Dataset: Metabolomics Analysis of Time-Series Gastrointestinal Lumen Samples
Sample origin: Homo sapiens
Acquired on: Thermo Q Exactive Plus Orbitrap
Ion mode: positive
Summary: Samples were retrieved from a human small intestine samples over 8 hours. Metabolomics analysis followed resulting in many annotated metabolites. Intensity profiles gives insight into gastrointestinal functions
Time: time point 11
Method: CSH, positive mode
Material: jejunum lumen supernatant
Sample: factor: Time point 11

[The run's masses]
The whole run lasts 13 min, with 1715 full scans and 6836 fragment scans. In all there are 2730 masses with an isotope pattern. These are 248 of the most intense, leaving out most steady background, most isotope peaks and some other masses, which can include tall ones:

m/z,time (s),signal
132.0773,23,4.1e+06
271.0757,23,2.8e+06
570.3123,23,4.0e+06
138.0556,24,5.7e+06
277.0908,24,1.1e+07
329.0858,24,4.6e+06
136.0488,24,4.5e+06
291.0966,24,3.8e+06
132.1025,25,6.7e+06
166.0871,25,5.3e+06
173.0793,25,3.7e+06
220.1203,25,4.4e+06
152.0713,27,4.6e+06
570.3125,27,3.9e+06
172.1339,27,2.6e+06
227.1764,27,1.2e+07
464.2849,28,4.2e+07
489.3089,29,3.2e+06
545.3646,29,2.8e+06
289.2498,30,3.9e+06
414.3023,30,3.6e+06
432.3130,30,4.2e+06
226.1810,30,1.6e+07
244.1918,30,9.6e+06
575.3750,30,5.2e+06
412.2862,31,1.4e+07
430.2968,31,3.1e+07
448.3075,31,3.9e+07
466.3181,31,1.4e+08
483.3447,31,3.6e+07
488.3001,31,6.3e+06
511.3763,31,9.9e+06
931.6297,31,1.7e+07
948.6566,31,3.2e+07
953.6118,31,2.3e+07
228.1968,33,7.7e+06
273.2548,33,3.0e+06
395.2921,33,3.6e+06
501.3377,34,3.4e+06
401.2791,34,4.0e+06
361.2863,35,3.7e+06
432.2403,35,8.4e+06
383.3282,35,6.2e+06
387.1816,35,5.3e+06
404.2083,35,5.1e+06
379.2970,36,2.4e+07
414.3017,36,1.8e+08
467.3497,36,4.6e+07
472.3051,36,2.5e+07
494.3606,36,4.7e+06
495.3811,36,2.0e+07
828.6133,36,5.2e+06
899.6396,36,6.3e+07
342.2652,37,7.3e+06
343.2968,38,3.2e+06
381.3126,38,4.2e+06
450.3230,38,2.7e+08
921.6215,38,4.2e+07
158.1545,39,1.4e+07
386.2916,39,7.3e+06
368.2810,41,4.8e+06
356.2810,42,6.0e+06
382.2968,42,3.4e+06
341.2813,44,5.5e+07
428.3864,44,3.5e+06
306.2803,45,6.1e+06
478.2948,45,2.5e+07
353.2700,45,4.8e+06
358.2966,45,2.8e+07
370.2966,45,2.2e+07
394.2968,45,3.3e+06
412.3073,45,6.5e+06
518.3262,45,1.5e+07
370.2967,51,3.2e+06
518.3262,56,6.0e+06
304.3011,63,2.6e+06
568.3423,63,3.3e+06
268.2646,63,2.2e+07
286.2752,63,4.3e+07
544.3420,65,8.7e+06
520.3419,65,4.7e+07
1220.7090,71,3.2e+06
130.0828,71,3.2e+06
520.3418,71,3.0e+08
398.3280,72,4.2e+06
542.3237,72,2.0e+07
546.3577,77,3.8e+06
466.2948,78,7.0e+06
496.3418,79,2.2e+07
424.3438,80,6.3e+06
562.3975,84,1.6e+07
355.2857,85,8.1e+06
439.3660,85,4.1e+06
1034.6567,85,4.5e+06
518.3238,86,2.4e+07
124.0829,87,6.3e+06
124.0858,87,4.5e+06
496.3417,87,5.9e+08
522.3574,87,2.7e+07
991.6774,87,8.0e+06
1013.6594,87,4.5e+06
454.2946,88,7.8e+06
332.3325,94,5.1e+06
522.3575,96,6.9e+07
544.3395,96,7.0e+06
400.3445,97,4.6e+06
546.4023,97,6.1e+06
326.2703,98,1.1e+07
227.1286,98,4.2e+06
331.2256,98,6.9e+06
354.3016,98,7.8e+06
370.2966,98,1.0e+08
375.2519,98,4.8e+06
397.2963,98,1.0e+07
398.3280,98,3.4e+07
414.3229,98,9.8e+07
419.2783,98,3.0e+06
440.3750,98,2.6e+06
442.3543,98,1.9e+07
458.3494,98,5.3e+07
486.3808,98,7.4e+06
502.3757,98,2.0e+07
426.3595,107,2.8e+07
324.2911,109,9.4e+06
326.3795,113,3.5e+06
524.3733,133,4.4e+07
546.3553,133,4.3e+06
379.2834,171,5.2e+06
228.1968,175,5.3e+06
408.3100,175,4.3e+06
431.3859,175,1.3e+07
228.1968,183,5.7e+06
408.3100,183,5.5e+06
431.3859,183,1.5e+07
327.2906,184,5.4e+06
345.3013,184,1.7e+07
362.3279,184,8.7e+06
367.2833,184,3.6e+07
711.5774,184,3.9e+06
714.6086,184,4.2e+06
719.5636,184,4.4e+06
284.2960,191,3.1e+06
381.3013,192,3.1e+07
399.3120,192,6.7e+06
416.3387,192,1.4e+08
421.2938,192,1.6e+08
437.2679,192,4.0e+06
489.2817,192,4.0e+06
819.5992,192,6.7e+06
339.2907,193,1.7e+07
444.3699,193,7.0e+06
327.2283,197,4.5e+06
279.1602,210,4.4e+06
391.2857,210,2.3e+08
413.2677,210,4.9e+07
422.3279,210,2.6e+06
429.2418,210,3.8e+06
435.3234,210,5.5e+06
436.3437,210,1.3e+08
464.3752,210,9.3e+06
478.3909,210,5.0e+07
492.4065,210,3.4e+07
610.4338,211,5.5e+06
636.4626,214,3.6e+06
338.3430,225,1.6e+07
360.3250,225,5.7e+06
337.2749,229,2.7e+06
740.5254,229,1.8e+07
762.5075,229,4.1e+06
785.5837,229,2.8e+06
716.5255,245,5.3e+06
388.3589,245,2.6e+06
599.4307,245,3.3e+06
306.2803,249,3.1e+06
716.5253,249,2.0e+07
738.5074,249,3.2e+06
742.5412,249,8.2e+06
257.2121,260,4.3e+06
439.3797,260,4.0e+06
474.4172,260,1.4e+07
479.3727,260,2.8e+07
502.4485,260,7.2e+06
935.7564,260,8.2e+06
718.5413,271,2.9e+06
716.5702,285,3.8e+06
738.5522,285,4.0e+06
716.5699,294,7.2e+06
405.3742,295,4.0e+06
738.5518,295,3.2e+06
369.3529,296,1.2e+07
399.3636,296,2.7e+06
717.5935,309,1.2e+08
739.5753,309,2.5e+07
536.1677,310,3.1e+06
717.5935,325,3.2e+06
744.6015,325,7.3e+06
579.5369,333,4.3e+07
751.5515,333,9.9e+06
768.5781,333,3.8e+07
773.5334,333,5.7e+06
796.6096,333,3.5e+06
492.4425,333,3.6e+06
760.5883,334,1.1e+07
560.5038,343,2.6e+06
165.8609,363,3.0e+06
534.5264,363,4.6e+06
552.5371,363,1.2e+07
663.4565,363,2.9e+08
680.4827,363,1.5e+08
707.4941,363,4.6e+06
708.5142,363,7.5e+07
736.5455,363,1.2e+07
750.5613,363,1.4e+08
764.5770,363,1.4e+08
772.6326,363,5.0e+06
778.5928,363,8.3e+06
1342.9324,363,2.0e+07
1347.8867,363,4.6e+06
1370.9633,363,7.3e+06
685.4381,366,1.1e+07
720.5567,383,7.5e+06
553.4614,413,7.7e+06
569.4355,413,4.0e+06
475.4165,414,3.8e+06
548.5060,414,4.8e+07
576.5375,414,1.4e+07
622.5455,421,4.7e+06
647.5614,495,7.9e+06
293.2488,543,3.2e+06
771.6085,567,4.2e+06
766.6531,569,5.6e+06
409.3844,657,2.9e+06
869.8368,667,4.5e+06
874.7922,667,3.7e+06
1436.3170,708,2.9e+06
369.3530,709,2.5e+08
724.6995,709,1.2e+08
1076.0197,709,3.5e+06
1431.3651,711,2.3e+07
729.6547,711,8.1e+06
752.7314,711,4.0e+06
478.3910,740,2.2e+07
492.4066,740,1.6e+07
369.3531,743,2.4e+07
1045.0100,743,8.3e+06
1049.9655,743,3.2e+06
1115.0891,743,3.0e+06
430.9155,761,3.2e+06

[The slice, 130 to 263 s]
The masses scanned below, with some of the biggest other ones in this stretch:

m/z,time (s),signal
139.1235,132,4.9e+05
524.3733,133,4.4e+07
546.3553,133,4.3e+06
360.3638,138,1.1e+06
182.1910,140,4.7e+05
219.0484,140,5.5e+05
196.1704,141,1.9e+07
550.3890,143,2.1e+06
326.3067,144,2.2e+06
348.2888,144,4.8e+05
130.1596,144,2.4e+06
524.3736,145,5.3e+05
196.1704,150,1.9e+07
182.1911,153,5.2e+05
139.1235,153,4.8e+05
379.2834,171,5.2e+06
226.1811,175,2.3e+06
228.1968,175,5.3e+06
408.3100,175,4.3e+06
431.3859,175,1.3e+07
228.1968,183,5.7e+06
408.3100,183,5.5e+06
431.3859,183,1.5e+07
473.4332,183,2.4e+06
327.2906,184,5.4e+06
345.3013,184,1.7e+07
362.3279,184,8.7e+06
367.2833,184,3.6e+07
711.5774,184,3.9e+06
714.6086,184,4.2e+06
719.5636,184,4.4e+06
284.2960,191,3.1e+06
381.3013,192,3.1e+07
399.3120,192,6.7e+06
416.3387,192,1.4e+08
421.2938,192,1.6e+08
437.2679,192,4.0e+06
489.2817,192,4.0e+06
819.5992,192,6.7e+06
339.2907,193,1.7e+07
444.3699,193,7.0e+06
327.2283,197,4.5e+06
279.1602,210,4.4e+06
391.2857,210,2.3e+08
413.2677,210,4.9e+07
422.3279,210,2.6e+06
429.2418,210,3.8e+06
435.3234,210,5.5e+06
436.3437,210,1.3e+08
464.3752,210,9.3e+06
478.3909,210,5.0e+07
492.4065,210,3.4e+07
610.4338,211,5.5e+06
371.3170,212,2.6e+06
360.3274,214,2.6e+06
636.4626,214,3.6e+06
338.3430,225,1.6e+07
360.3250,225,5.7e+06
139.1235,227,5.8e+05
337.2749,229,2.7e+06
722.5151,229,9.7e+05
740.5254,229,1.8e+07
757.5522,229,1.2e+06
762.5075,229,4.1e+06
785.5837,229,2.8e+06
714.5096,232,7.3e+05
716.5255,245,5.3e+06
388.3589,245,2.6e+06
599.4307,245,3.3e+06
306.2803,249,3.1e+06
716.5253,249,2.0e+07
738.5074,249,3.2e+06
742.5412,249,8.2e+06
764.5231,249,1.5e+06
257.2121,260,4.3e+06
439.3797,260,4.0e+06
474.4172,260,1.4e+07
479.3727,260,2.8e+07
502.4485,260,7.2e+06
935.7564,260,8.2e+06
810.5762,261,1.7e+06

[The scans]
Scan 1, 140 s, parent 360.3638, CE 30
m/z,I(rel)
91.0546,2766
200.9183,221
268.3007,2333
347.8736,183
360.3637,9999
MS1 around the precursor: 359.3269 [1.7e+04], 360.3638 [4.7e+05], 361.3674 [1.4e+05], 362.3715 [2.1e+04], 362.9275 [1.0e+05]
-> [M]+ of C25H46N: Cetalkonium, CCCCCCCCCCCCCCCC[N+](C)(C)Cc1ccccc1, or an isomer much like it. Estimated probability 0.90.
Assigned peaks:
- 91.0546 = C7H7+
- 268.3007 = C18H38N+
- 360.3637 = C25H46N+ (precursor)

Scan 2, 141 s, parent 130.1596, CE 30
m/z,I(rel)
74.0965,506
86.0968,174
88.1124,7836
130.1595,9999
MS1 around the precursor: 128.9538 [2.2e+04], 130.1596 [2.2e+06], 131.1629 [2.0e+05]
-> Composition C8H20N+; not identified further. Estimated probability 1.00. Class: Organonitrogen compounds.
Assigned peaks:
- 74.0965 = C4H12N+
- 88.1124 = C5H14N+
- 130.1595 = C8H20N+ (precursor)

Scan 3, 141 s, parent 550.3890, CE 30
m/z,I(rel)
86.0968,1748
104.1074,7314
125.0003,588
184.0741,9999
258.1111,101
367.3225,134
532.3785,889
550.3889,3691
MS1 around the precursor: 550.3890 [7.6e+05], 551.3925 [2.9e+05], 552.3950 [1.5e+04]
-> Lipid: LPC 20:1 (C28H56NO7P, [M+H]+). Double-bond position and branching are not determined.
Assigned peaks:
- 86.0968 = C5H12N+
- 104.1074 = C5H14NO+
- 125.0003 = C2H6O4P+
- 184.0741 = C5H15NO4P+
- 532.3785 = C28H55NO6P+
- 550.3889 = C28H57NO7P+ (precursor)

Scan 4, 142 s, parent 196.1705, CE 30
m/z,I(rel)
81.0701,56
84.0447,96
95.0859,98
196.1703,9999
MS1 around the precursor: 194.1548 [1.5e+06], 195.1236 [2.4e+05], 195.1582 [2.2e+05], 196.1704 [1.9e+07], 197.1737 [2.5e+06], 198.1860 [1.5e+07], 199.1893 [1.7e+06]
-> Composition C12H22NO+; not identified further. Estimated probability 1.00.
Assigned peaks:
- 81.0701 = C6H9+
- 84.0447 = C4H6NO+
- 95.0859 = C7H11+
- 196.1703 = C12H22NO+ (precursor)

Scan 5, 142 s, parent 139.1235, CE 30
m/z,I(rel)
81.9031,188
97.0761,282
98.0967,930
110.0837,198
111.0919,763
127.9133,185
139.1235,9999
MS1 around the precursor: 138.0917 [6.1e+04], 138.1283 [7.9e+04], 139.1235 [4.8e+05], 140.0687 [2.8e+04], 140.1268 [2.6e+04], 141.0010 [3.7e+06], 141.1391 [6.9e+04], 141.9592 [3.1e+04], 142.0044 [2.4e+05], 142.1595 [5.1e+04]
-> Composition C8H15N2+; not identified further. Estimated probability 1.00.
Assigned peaks:
- 97.0761 = C5H9N2+
- 98.0967 = C6H12N+
- 111.0919 = C6H11N2+
- 139.1235 = C8H15N2+ (precursor)

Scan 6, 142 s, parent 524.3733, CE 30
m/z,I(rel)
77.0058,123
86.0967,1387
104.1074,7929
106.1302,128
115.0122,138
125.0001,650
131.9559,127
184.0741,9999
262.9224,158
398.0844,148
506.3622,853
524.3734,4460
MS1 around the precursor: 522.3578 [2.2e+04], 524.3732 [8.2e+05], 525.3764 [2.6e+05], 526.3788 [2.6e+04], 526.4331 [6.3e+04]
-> LPC 18:0, C26H54NO7P, [M+H]+; lysophosphatidylcholine by its class-specific fragments.
Assigned peaks:
- 86.0967 = C5H12N+
- 104.1074 = C5H14NO+
- 125.0001 = C2H6O4P+
- 184.0741 = C5H15NO4P+
- 506.3622 = C26H53NO6P+
- 524.3734 = C26H55NO7P+ (precursor)

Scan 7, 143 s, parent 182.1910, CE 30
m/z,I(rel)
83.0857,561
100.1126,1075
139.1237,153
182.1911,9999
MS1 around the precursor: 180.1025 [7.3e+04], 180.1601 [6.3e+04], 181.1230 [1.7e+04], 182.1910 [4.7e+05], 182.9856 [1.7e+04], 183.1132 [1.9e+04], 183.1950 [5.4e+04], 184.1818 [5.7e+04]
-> Composition C12H24N+; not identified further. Estimated probability 1.00.
Assigned peaks:
- 83.0857 = C6H11+
- 100.1126 = C6H14N+
- 182.1911 = C12H24N+ (precursor)

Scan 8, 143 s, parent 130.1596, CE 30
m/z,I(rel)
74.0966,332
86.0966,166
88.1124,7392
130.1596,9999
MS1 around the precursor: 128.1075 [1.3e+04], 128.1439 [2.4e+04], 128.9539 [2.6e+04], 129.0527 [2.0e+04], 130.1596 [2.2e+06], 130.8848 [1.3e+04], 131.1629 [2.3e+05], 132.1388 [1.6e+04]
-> Composition C8H20N+; not identified further. Estimated probability 1.00. Class: Organonitrogen compounds.
Assigned peaks:
- 74.0966 = C4H12N+
- 88.1124 = C5H14N+
- 130.1596 = C8H20N+ (precursor)

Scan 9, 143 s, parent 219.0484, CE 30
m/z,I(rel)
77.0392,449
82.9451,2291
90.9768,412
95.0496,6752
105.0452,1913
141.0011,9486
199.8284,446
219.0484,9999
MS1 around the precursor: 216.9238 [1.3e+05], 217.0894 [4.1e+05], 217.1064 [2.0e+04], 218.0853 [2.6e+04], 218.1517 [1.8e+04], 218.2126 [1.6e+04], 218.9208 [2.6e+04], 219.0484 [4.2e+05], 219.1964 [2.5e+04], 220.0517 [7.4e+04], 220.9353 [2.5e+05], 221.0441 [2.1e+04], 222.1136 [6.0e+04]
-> Composition C12H11O2S+; not identified further. Estimated probability 1.00. Class: Benzene and substituted derivatives.
Assigned peaks:
- 77.0392 = C6H5+
- 95.0496 = C6H7O+
- 141.0011 = C6H5O2S+
- 219.0484 = C12H11O2S+ (precursor)

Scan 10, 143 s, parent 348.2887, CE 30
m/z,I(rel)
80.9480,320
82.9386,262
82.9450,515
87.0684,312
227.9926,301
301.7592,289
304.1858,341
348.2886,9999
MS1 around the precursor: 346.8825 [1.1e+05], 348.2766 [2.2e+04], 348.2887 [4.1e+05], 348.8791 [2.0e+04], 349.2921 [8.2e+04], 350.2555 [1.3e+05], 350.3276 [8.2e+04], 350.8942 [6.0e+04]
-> Composition C20H39NNaO2+; not identified further. Another ion of the same compound would help confirm this.

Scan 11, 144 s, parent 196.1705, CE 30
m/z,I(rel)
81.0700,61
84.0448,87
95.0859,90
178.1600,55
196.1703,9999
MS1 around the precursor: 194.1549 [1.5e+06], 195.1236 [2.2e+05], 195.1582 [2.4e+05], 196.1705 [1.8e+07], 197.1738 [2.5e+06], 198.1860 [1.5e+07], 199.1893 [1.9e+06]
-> Composition C12H22NO+; not identified further. Estimated probability 0.99.
Assigned peaks:
- 81.0700 = C6H9+
- 84.0448 = C4H6NO+
- 95.0859 = C7H11+
- 178.1600 = C12H20N+
- 196.1703 = C12H22NO+ (precursor)

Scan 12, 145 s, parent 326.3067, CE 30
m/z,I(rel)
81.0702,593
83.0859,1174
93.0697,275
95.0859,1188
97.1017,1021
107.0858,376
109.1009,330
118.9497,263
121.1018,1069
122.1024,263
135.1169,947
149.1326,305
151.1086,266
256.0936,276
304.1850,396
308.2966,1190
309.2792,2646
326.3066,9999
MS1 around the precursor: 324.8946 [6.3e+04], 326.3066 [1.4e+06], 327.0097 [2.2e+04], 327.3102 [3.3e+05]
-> A weak lead: NAE 18:1, C20H39NO2, [M+H]+. Estimated probability 0.51.
Assigned peaks:
- 81.0702 = C6H9+
- 83.0859 = C6H11+
- 93.0697 = C7H9+
- 95.0859 = C7H11+
- 97.1017 = C7H13+
- 107.0858 = C8H11+
- 109.1009 = C8H13+
- 121.1018 = C9H13+
- 135.1169 = C10H15+
- 149.1326 = C11H17+
- 308.2966 = C20H38NO+
- 309.2792 = C20H37O2+
- 326.3066 = C20H40NO2+ (precursor)

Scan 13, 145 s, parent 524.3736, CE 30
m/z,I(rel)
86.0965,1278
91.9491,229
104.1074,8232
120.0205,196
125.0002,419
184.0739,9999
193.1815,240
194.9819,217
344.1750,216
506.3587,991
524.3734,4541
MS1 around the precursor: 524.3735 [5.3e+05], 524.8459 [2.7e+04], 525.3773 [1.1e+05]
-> [M+H]+ of LPC 18:0, C26H54NO7P (rule-based lipid annotation).
Assigned peaks:
- 86.0965 = C5H12N+
- 104.1074 = C5H14NO+
- 125.0002 = C2H6O4P+
- 184.0739 = C5H15NO4P+
- 524.3734 = C26H55NO7P+ (precursor)

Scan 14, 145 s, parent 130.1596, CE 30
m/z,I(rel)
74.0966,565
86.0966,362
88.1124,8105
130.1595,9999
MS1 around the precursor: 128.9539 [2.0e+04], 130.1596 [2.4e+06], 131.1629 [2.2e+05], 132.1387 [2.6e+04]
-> Composition C8H20N+; not identified further. Estimated probability 1.00. Class: Organonitrogen compounds.
Assigned peaks:
- 74.0966 = C4H12N+
- 86.0966 = C5H12N+
- 88.1124 = C5H14N+
- 130.1595 = C8H20N+ (precursor)

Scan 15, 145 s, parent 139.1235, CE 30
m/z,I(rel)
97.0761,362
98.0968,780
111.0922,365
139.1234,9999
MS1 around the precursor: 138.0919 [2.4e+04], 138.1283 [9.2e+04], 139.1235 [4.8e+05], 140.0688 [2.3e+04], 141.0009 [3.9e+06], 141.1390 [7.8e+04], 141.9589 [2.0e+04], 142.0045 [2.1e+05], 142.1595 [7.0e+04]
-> Composition C8H15N2+; not identified further. Estimated probability 1.00.
Assigned peaks:
- 97.0761 = C5H9N2+
- 98.0968 = C6H12N+
- 111.0922 = C6H11N2+
- 139.1234 = C8H15N2+ (precursor)

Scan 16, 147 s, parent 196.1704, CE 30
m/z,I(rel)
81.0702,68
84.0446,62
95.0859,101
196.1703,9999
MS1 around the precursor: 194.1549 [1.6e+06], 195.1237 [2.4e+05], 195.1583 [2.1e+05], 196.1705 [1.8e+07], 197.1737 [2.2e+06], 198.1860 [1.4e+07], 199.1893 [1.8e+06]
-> Composition C12H22NO+; not identified further. Estimated probability 1.00.
Assigned peaks:
- 81.0702 = C6H9+
- 84.0446 = C4H6NO+
- 95.0859 = C7H11+
- 196.1703 = C12H22NO+ (precursor)

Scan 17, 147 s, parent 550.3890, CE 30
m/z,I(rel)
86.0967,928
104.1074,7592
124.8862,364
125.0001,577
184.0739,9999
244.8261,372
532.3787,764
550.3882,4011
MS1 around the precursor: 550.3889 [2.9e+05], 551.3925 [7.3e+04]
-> [M+H]+ of LPC 20:1, C28H56NO7P (rule-based lipid annotation). The chain is known only by its carbons and double bonds.
Assigned peaks:
- 86.0967 = C5H12N+
- 104.1074 = C5H14NO+
- 125.0001 = C2H6O4P+
- 184.0739 = C5H15NO4P+
- 532.3787 = C28H55NO6P+
- 550.3882 = C28H57NO7P+ (precursor)

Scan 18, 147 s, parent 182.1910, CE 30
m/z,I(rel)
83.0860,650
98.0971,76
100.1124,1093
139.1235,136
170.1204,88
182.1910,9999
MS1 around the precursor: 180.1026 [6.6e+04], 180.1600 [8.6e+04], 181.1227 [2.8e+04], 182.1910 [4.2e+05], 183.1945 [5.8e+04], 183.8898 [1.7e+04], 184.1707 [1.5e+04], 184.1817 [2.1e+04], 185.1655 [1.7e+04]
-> Composition C12H24N+; not identified further. Estimated probability 1.00.
Assigned peaks:
- 83.0860 = C6H11+
- 98.0971 = C6H12N+
- 100.1124 = C6H14N+
- 182.1910 = C12H24N+ (precursor)

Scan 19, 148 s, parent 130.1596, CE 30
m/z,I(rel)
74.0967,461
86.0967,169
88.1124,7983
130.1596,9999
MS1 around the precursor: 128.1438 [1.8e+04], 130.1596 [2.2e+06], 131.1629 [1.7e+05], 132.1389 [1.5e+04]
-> Composition C8H20N+; not identified further. Estimated probability 1.00. Class: Organonitrogen compounds.
Assigned peaks:
- 74.0967 = C4H12N+
- 88.1124 = C5H14N+
- 130.1596 = C8H20N+ (precursor)

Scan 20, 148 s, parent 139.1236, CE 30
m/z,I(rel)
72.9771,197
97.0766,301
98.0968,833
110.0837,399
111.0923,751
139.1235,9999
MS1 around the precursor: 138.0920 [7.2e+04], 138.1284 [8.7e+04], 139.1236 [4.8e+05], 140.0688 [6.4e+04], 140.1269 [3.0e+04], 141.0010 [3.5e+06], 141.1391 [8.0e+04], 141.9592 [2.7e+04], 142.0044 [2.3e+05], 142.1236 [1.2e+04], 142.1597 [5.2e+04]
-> Composition C8H15N2+; not identified further. Estimated probability 1.00.
Assigned peaks:
- 97.0766 = C5H9N2+
- 98.0968 = C6H12N+
- 111.0923 = C6H11N2+
- 139.1235 = C8H15N2+ (precursor)

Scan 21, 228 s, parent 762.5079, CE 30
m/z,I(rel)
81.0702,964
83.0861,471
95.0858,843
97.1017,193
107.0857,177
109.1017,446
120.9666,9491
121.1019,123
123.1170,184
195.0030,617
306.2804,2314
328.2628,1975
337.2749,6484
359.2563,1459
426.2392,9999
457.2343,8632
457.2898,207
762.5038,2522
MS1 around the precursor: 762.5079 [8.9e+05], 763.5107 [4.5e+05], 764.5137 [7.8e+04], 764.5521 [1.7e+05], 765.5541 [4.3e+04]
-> [M+Na]+ of C41H74NO8P; a weak lead is LNAPE 18:2/N-18:2, CCCCCC=CCC=CCCCCCCCC(=O)NCCOP(=O)(O)OCC(O)COC(=O)CCCCCCCC=CCC=CCCCCC or something close to it. Estimated probability 0.69.
Assigned peaks:
- 81.0702 = C6H9+
- 83.0861 = C6H11+
- 95.0858 = C7H11+
- 109.1017 = C8H13+
- 195.0030 = C3H9NaO6P+
- 306.2804 = C20H36NO+
- 328.2628 = C20H35NNaO+
- 337.2749 = C21H37O3+
- 359.2563 = C21H36NaO3+
- 426.2392 = C20H38NNaO5P+
- 457.2343 = C21H39NaO7P+
- 762.5038 = C41H74NNaO8P+ (precursor)

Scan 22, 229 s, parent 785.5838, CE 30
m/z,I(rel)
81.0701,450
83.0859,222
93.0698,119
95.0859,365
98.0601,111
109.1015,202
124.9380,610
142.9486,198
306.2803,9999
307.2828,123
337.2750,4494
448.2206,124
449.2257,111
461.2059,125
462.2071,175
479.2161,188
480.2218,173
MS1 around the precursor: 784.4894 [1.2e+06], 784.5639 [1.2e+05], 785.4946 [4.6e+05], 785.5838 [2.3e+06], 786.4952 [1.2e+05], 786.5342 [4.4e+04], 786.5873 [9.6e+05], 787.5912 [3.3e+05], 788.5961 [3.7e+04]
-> Tentative composition C43H82N2O8P+. Estimated probability 0.67.
Possible structures for C43H78NO8P [M+NH4]+ (probability):
- CCCCCC=CCC=CCCCCCCCCCC(=O)NCCOP(=O)(O)OCC(O)COC(=O)CCCCCCCC=CCC=CCCCCC: 7%
- CCCCCC=CCC=CCCCCCCCCCC(=O)OCC(O)COP(=O)(O)OCCNC(=O)CCCCCCCC=CCC=CCCCCC: 6%
- CCCCCC=CCC=CCCCCCCCC(=O)NCCOP(=O)(O)OCC(COC=CCCCCCCC=CCCCCCCCC)OC(C)=O: 5%
- none of these: 82%
Assigned peaks:
- 81.0701 = C6H9+
- 306.2803 = C20H36NO+
- 337.2750 = C21H37O3+

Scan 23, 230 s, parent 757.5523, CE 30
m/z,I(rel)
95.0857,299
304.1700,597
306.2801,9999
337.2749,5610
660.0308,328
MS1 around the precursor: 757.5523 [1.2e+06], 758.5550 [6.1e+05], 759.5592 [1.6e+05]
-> Appears at about the same time as scan 21, and the two masses fit one molecule, C41H74NO8P, as [M+Na]+ there and [M+NH4]+ here. So this ion is probably C41H78N2O8P+.
Possible structures for C41H74NO8P [M+NH4]+ (probability):
- LNAPE 18:2/N-18:2, CCCCCC=CCC=CCCCCCCCC(=O)NCCOP(=O)(O)OCC(O)COC(=O)CCCCCCCC=CCC=CCCCCC: 23%
- CCCCCC=CCC=CCCCCCCCC(=O)NCCOP(=O)(O)OCC(O)COC(=O)CCCCCCCC=CC=CCCCCCC: 7%
- none of these: 70%
Assigned peaks:
- 304.1700 = C21H22NO+
- 306.2801 = C20H36NO+
- 337.2749 = C21H37O3+

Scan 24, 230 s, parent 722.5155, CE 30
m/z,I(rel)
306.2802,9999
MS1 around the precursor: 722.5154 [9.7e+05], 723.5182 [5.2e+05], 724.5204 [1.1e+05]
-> [M+H-H2O]+ of C41H74NO8P; a weak lead is LNAPE 18:2/N-18:2, CCCCCC=CCC=CCCCCCCCC(=O)NCCOP(=O)(O)OCC(O)COC(=O)CCCCCCCC=CCC=CCCCCC or something close to it. Estimated probability 0.60. Class: Glycerophospholipids. Another ion of the same compound would help confirm this.
Assigned peaks:
- 306.2802 = C20H36NO+

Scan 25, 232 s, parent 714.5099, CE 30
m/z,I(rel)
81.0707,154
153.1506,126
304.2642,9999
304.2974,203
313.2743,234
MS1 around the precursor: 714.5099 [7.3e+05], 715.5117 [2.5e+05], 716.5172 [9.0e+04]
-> C39H73NO8P+; most likely C39H72NO8P as [M+H]+. No structure assigned. Estimated probability 0.82.
Possible structures for C39H72NO8P [M+H]+ (probability):
- CCC=CCC=CCC=CCCCCCCCC(=O)NCCOP(=O)(O)OCC(COCCCCCCCCCCC(C)C)OC(=O)CC: 22%
- CCC=CCC=CCC=CCCCCCCCC(=O)NCCOP(=O)(O)OCC(COCCCCCCCCCCCCCC)OC(C)=O: 12%
- CCCCCC=CCC=CCC=CCCCCC(=O)NCCOP(=O)(O)OCC(COCCCCCCCCCCC(C)C)OC(=O)CC: 11%
- CCC=CCC=CCC=CCCCCCCCC(=O)NCCOP(=O)(O)OCC(O)COC(=O)CCCCCCCCCCCCCCC: 10%
- CCCCCC=CCC=CCC=CCCCCC(=O)NCCOP(=O)(O)OCC(COCCCCCCCCCCCCCC)OC(C)=O: 9%
- none of these: 36%
Assigned peaks:
- 304.2642 = C20H34NO+

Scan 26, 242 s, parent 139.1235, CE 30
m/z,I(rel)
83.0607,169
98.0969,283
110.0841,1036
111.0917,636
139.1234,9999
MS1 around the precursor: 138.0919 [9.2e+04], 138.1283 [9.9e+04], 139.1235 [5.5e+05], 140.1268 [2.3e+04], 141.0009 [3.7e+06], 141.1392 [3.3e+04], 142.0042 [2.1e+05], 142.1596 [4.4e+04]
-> C8H15N2+; most likely C8H14N2 as [M+H]+. No structure assigned. Estimated probability 0.71.
Assigned peaks:
- 83.0607 = C4H7N2+
- 98.0969 = C6H12N+
- 111.0917 = C6H11N2+
- 139.1234 = C8H15N2+ (precursor)

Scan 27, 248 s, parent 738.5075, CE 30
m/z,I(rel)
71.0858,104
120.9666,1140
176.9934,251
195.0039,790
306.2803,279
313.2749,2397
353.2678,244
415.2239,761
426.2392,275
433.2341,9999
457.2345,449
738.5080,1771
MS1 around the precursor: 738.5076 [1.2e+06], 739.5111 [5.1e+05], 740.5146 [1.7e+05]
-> [M+Na]+ of C39H74NO8P; probably LNAPE 16:0/N-18:2, CCCCCC=CCC=CCCCCCCCC(=O)NCCOP(=O)(O)OCC(O)COC(=O)CCCCCCCCCCCCCCC or a near isomer. Estimated probability 0.76. Class: Glycerophospholipids.
Assigned peaks:
- 195.0039 = C3H9NaO6P+
- 313.2749 = C19H37O3+
- 415.2239 = C19H37NaO6P+
- 433.2341 = C19H39NaO7P+
- 457.2345 = C21H39NaO7P+
- 738.5080 = C39H74NNaO8P+ (precursor)

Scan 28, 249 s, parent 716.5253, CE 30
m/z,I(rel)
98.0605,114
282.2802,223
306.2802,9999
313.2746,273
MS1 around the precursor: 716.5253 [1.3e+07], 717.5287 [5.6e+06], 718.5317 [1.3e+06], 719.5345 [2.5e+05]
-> Elutes with scan 27, and the two masses fit one molecule, C39H74NO8P, as [M+Na]+ there and [M+H]+ here. That would make the ion C39H75NO8P+.
Assigned peaks:
- 306.2802 = C20H36NO+

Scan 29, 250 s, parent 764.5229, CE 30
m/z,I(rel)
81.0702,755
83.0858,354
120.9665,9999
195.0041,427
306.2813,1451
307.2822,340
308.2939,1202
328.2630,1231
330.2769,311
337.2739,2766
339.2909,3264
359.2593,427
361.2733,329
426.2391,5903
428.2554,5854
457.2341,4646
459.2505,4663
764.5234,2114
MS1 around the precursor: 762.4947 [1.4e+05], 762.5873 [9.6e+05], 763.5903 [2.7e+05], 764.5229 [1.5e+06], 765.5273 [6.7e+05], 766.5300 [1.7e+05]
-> Composition C41H76NNaO8P+; not identified further. Estimated probability 0.95. Class: Glycerophospholipids. Another ion of the same compound would help confirm this.
Assigned peaks:
- 81.0702 = C6H9+
- 195.0041 = C3H9NaO6P+
- 308.2939 = C18H39NNaO+
- 328.2630 = C20H35NNaO+
- 339.2909 = C21H39O3+
- 359.2593 = C23H35O3+
- 426.2391 = C20H38NNaO5P+
- 428.2554 = C20H40NNaO5P+
- 457.2341 = C21H39NaO7P+
- 459.2505 = C21H41NaO7P+
- 764.5234 = C41H76NNaO8P+ (precursor)

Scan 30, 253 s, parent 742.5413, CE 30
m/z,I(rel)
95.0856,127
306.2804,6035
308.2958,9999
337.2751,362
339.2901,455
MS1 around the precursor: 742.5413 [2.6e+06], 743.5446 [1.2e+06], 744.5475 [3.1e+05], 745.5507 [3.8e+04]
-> [M+H]+ of C41H76NO8P; probably LNAPE 36:3|LNAPE 18:2/N-18:1, CCCCCC=CCC=CCCCCCCCC(=O)OCC(O)COP(=O)(O)OCCNC(=O)CCCCCCCC=CCCCCCCCC or a near isomer. Estimated probability 0.82. Class: Glycerophospholipids.
Possible structures for C41H76NO8P [M+H]+ (probability):
- LNAPE 36:3|LNAPE 18:2/N-18:1, CCCCCC=CCC=CCCCCCCCC(=O)OCC(O)COP(=O)(O)OCCNC(=O)CCCCCCCC=CCCCCCCCC: 24%
- CCCCCC=CCC=CCCCCCCCC(=O)OCC(O)COP(=O)(O)OCCNC(=O)CCCCCCCCCC=CCCCCCC: 11%
- CCCCCCC=CC=CCCCCCCCC(=O)OCC(O)COP(=O)(O)OCCNC(=O)CCCCCCCC=CCCCCCCCC: 8%
- CCCCCCC=CC=CCCCCCCCC(=O)OCC(O)COP(=O)(O)OCCNC(=O)CCCCCCCCCC=CCCCCCC: 8%
- LNAPE 18:1/N-18:2, CCCCCC=CCC=CCCCCCCCC(=O)NCCOP(=O)(O)OCC(O)COC(=O)CCCCCCCC=CCCCCCCCC: 6%
- none of these: 43%
Assigned peaks:
- 306.2804 = C20H36NO+
- 308.2958 = C20H38NO+
- 339.2901 = C21H39O3+

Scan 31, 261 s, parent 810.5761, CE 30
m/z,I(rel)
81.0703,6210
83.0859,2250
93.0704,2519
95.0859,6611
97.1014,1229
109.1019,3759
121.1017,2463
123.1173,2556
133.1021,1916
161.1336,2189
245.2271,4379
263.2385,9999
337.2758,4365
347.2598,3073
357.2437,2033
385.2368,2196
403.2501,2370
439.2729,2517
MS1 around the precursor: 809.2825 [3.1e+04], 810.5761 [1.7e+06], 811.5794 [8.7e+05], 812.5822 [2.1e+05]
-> Fragments with one fitting formula: 133.1021 C10H13+, 123.1173 C9H15+, 121.1017 C9H13+, 109.1019 C8H13+, 97.1014 C7H13+, 95.0859 C7H11+, 93.0704 C7H9+, 83.0859 C6H11+, 81.0703 C6H9+. Formula: undetermined. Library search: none.

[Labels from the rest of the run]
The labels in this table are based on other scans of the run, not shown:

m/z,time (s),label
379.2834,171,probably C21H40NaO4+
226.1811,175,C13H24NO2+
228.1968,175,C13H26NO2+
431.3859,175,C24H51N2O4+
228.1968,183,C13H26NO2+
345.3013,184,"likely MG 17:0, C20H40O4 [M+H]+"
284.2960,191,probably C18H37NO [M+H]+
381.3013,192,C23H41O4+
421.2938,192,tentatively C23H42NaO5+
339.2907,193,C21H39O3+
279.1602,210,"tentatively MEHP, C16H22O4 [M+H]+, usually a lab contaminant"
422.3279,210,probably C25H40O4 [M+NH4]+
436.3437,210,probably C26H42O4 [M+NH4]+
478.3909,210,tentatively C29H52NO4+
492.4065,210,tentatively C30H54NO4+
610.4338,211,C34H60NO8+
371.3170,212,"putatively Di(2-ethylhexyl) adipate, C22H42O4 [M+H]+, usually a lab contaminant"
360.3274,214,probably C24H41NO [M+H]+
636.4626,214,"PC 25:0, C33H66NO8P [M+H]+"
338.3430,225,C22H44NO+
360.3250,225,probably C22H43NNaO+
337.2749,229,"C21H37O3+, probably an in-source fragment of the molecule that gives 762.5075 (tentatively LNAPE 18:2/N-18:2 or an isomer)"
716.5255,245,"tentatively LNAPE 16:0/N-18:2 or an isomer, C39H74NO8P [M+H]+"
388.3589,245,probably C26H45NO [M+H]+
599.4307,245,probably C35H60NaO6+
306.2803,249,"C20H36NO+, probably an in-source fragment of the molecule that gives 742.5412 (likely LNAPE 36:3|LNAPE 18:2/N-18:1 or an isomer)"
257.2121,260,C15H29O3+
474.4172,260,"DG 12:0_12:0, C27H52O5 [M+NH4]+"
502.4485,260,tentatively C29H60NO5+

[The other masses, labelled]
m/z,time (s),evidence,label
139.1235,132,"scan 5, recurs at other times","C8H15N2+ (perhaps background, or a peak's tail)"
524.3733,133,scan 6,"LPC 18:0, C26H54NO7P [M+H]+"
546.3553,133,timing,probably [M+Na]+ of the molecule that gives 524.3733 (LPC 18:0)
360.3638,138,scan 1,"Cetalkonium or an isomer, C25H46N [M]+, usually a lab contaminant"
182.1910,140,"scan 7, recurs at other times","C12H24N+ (perhaps background, or a peak's tail)"
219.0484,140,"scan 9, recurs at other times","C12H11O2S+ (perhaps background, or a peak's tail)"
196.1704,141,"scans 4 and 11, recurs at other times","C12H22NO+ (perhaps background, or a peak's tail)"
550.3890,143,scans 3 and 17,"LPC 20:1, C28H56NO7P [M+H]+"
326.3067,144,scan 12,"tentatively NAE 18:1, C20H39NO2 [M+H]+"
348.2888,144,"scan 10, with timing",probably [M+Na]+ of the molecule that gives 326.3067 (tentatively NAE 18:1)
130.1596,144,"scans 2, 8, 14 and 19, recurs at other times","C8H20N+ (perhaps background, or a peak's tail)"
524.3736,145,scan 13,"LPC 18:0, C26H54NO7P [M+H]+"
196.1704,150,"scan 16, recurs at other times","C12H22NO+ (perhaps background, or a peak's tail)"
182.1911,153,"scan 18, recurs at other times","C12H24N+ (perhaps background, or a peak's tail)"
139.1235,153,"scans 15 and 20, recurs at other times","C8H15N2+ (perhaps background, or a peak's tail)"
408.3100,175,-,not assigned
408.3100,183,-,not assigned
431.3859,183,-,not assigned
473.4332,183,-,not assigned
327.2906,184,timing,probably [M+H-H2O]+ of the molecule that gives 345.3013 (likely MG 17:0)
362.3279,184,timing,probably [M+NH4]+ of the molecule that gives 345.3013 (likely MG 17:0)
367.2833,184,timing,probably [M+Na]+ of the molecule that gives 345.3013 (likely MG 17:0)
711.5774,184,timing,probably [2M+Na]+ of the molecule that gives 345.3013 (likely MG 17:0)
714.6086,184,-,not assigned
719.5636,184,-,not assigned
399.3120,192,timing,probably [M+H]+ of the molecule that gives 421.2938 (tentatively C23H42O5)
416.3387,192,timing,probably [M+NH4]+ of the molecule that gives 421.2938 (tentatively C23H42O5)
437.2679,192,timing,probably [M+K]+ of the molecule that gives 421.2938 (tentatively C23H42O5)
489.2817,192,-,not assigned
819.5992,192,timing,probably [2M+Na]+ of the molecule that gives 421.2938 (tentatively C23H42O5)
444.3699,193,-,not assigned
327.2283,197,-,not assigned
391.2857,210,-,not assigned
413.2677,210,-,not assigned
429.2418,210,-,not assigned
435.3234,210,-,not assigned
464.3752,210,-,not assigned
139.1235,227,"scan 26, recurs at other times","probably C8H14N2 [M+H]+ (perhaps background, or a peak's tail)"
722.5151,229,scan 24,"tentatively LNAPE 18:2/N-18:2 or an isomer, C41H74NO8P [M+H-H2O]+"
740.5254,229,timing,probably [M+H]+ of the molecule that gives 762.5075 (tentatively LNAPE 18:2/N-18:2 or an isomer)
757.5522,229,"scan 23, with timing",probably [M+NH4]+ of the molecule that gives 762.5075 (tentatively LNAPE 18:2/N-18:2 or an isomer)
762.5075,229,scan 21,"tentatively LNAPE 18:2/N-18:2 or an isomer, C41H74NO8P [M+Na]+"
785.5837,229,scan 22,tentatively C43H82N2O8P+
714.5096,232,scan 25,probably C39H72NO8P [M+H]+
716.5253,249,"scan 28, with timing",probably [M+H]+ of the molecule that gives 738.5074 (likely LNAPE 16:0/N-18:2 or an isomer)
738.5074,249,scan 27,"likely LNAPE 16:0/N-18:2 or an isomer, C39H74NO8P [M+Na]+"
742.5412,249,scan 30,"likely LNAPE 36:3|LNAPE 18:2/N-18:1 or an isomer, C41H76NO8P [M+H]+"
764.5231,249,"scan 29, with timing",probably [M+Na]+ of the molecule that gives 742.5412 (likely LNAPE 36:3|LNAPE 18:2/N-18:1 or an isomer)
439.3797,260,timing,probably [M+H-H2O]+ of the molecule that gives 474.4172 (DG 12:0_12:0)
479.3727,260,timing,probably [M+Na]+ of the molecule that gives 474.4172 (DG 12:0_12:0)
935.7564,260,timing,probably [2M+Na]+ of the molecule that gives 474.4172 (DG 12:0_12:0)
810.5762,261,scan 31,not assigned

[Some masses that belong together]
- At 133 s, 2 masses probably come from one molecule, LPC 18:0 (C26H54NO7P): 524.3733 [M+H]+ and 546.3553 [M+Na]+.
- At 144 s, 2 masses probably come from one molecule, tentatively NAE 18:1 (C20H39NO2): 326.3067 [M+H]+ and 348.2888 [M+Na]+.
- At 184 s, 5 masses probably come from one molecule, likely MG 17:0 (C20H40O4): 345.3013 [M+H]+, 367.2833 [M+Na]+, 362.3279 [M+NH4]+, 327.2906 [M+H-H2O]+ and 711.5774 [2M+Na]+.
- At 192 s, 5 masses probably come from one molecule, C23H42O5: 421.2938 [M+Na]+, 399.3120 [M+H]+, 416.3387 [M+NH4]+, 437.2679 [M+K]+ and 819.5992 [2M+Na]+.
- At 229 s, 4 masses probably come from one molecule, tentatively LNAPE 18:2/N-18:2 or an isomer (C41H74NO8P): 762.5075 [M+Na]+, 740.5254 [M+H]+, 757.5522 [M+NH4]+ and 337.2749 fragment.
- At 249 s, 3 masses probably come from one molecule, likely LNAPE 36:3|LNAPE 18:2/N-18:1 or an isomer (C41H76NO8P): 742.5412 [M+H]+, 764.5231 [M+Na]+ and 306.2803 fragment.
- At 249 s, 2 masses probably come from one molecule, likely LNAPE 16:0/N-18:2 or an isomer (C39H74NO8P): 738.5074 [M+Na]+ and 716.5253 [M+H]+.
- At 260 s, 4 masses probably come from one molecule, DG 12:0_12:0 (C27H52O5): 474.4172 [M+NH4]+, 479.3727 [M+Na]+, 439.3797 [M+H-H2O]+ and 935.7564 [2M+Na]+.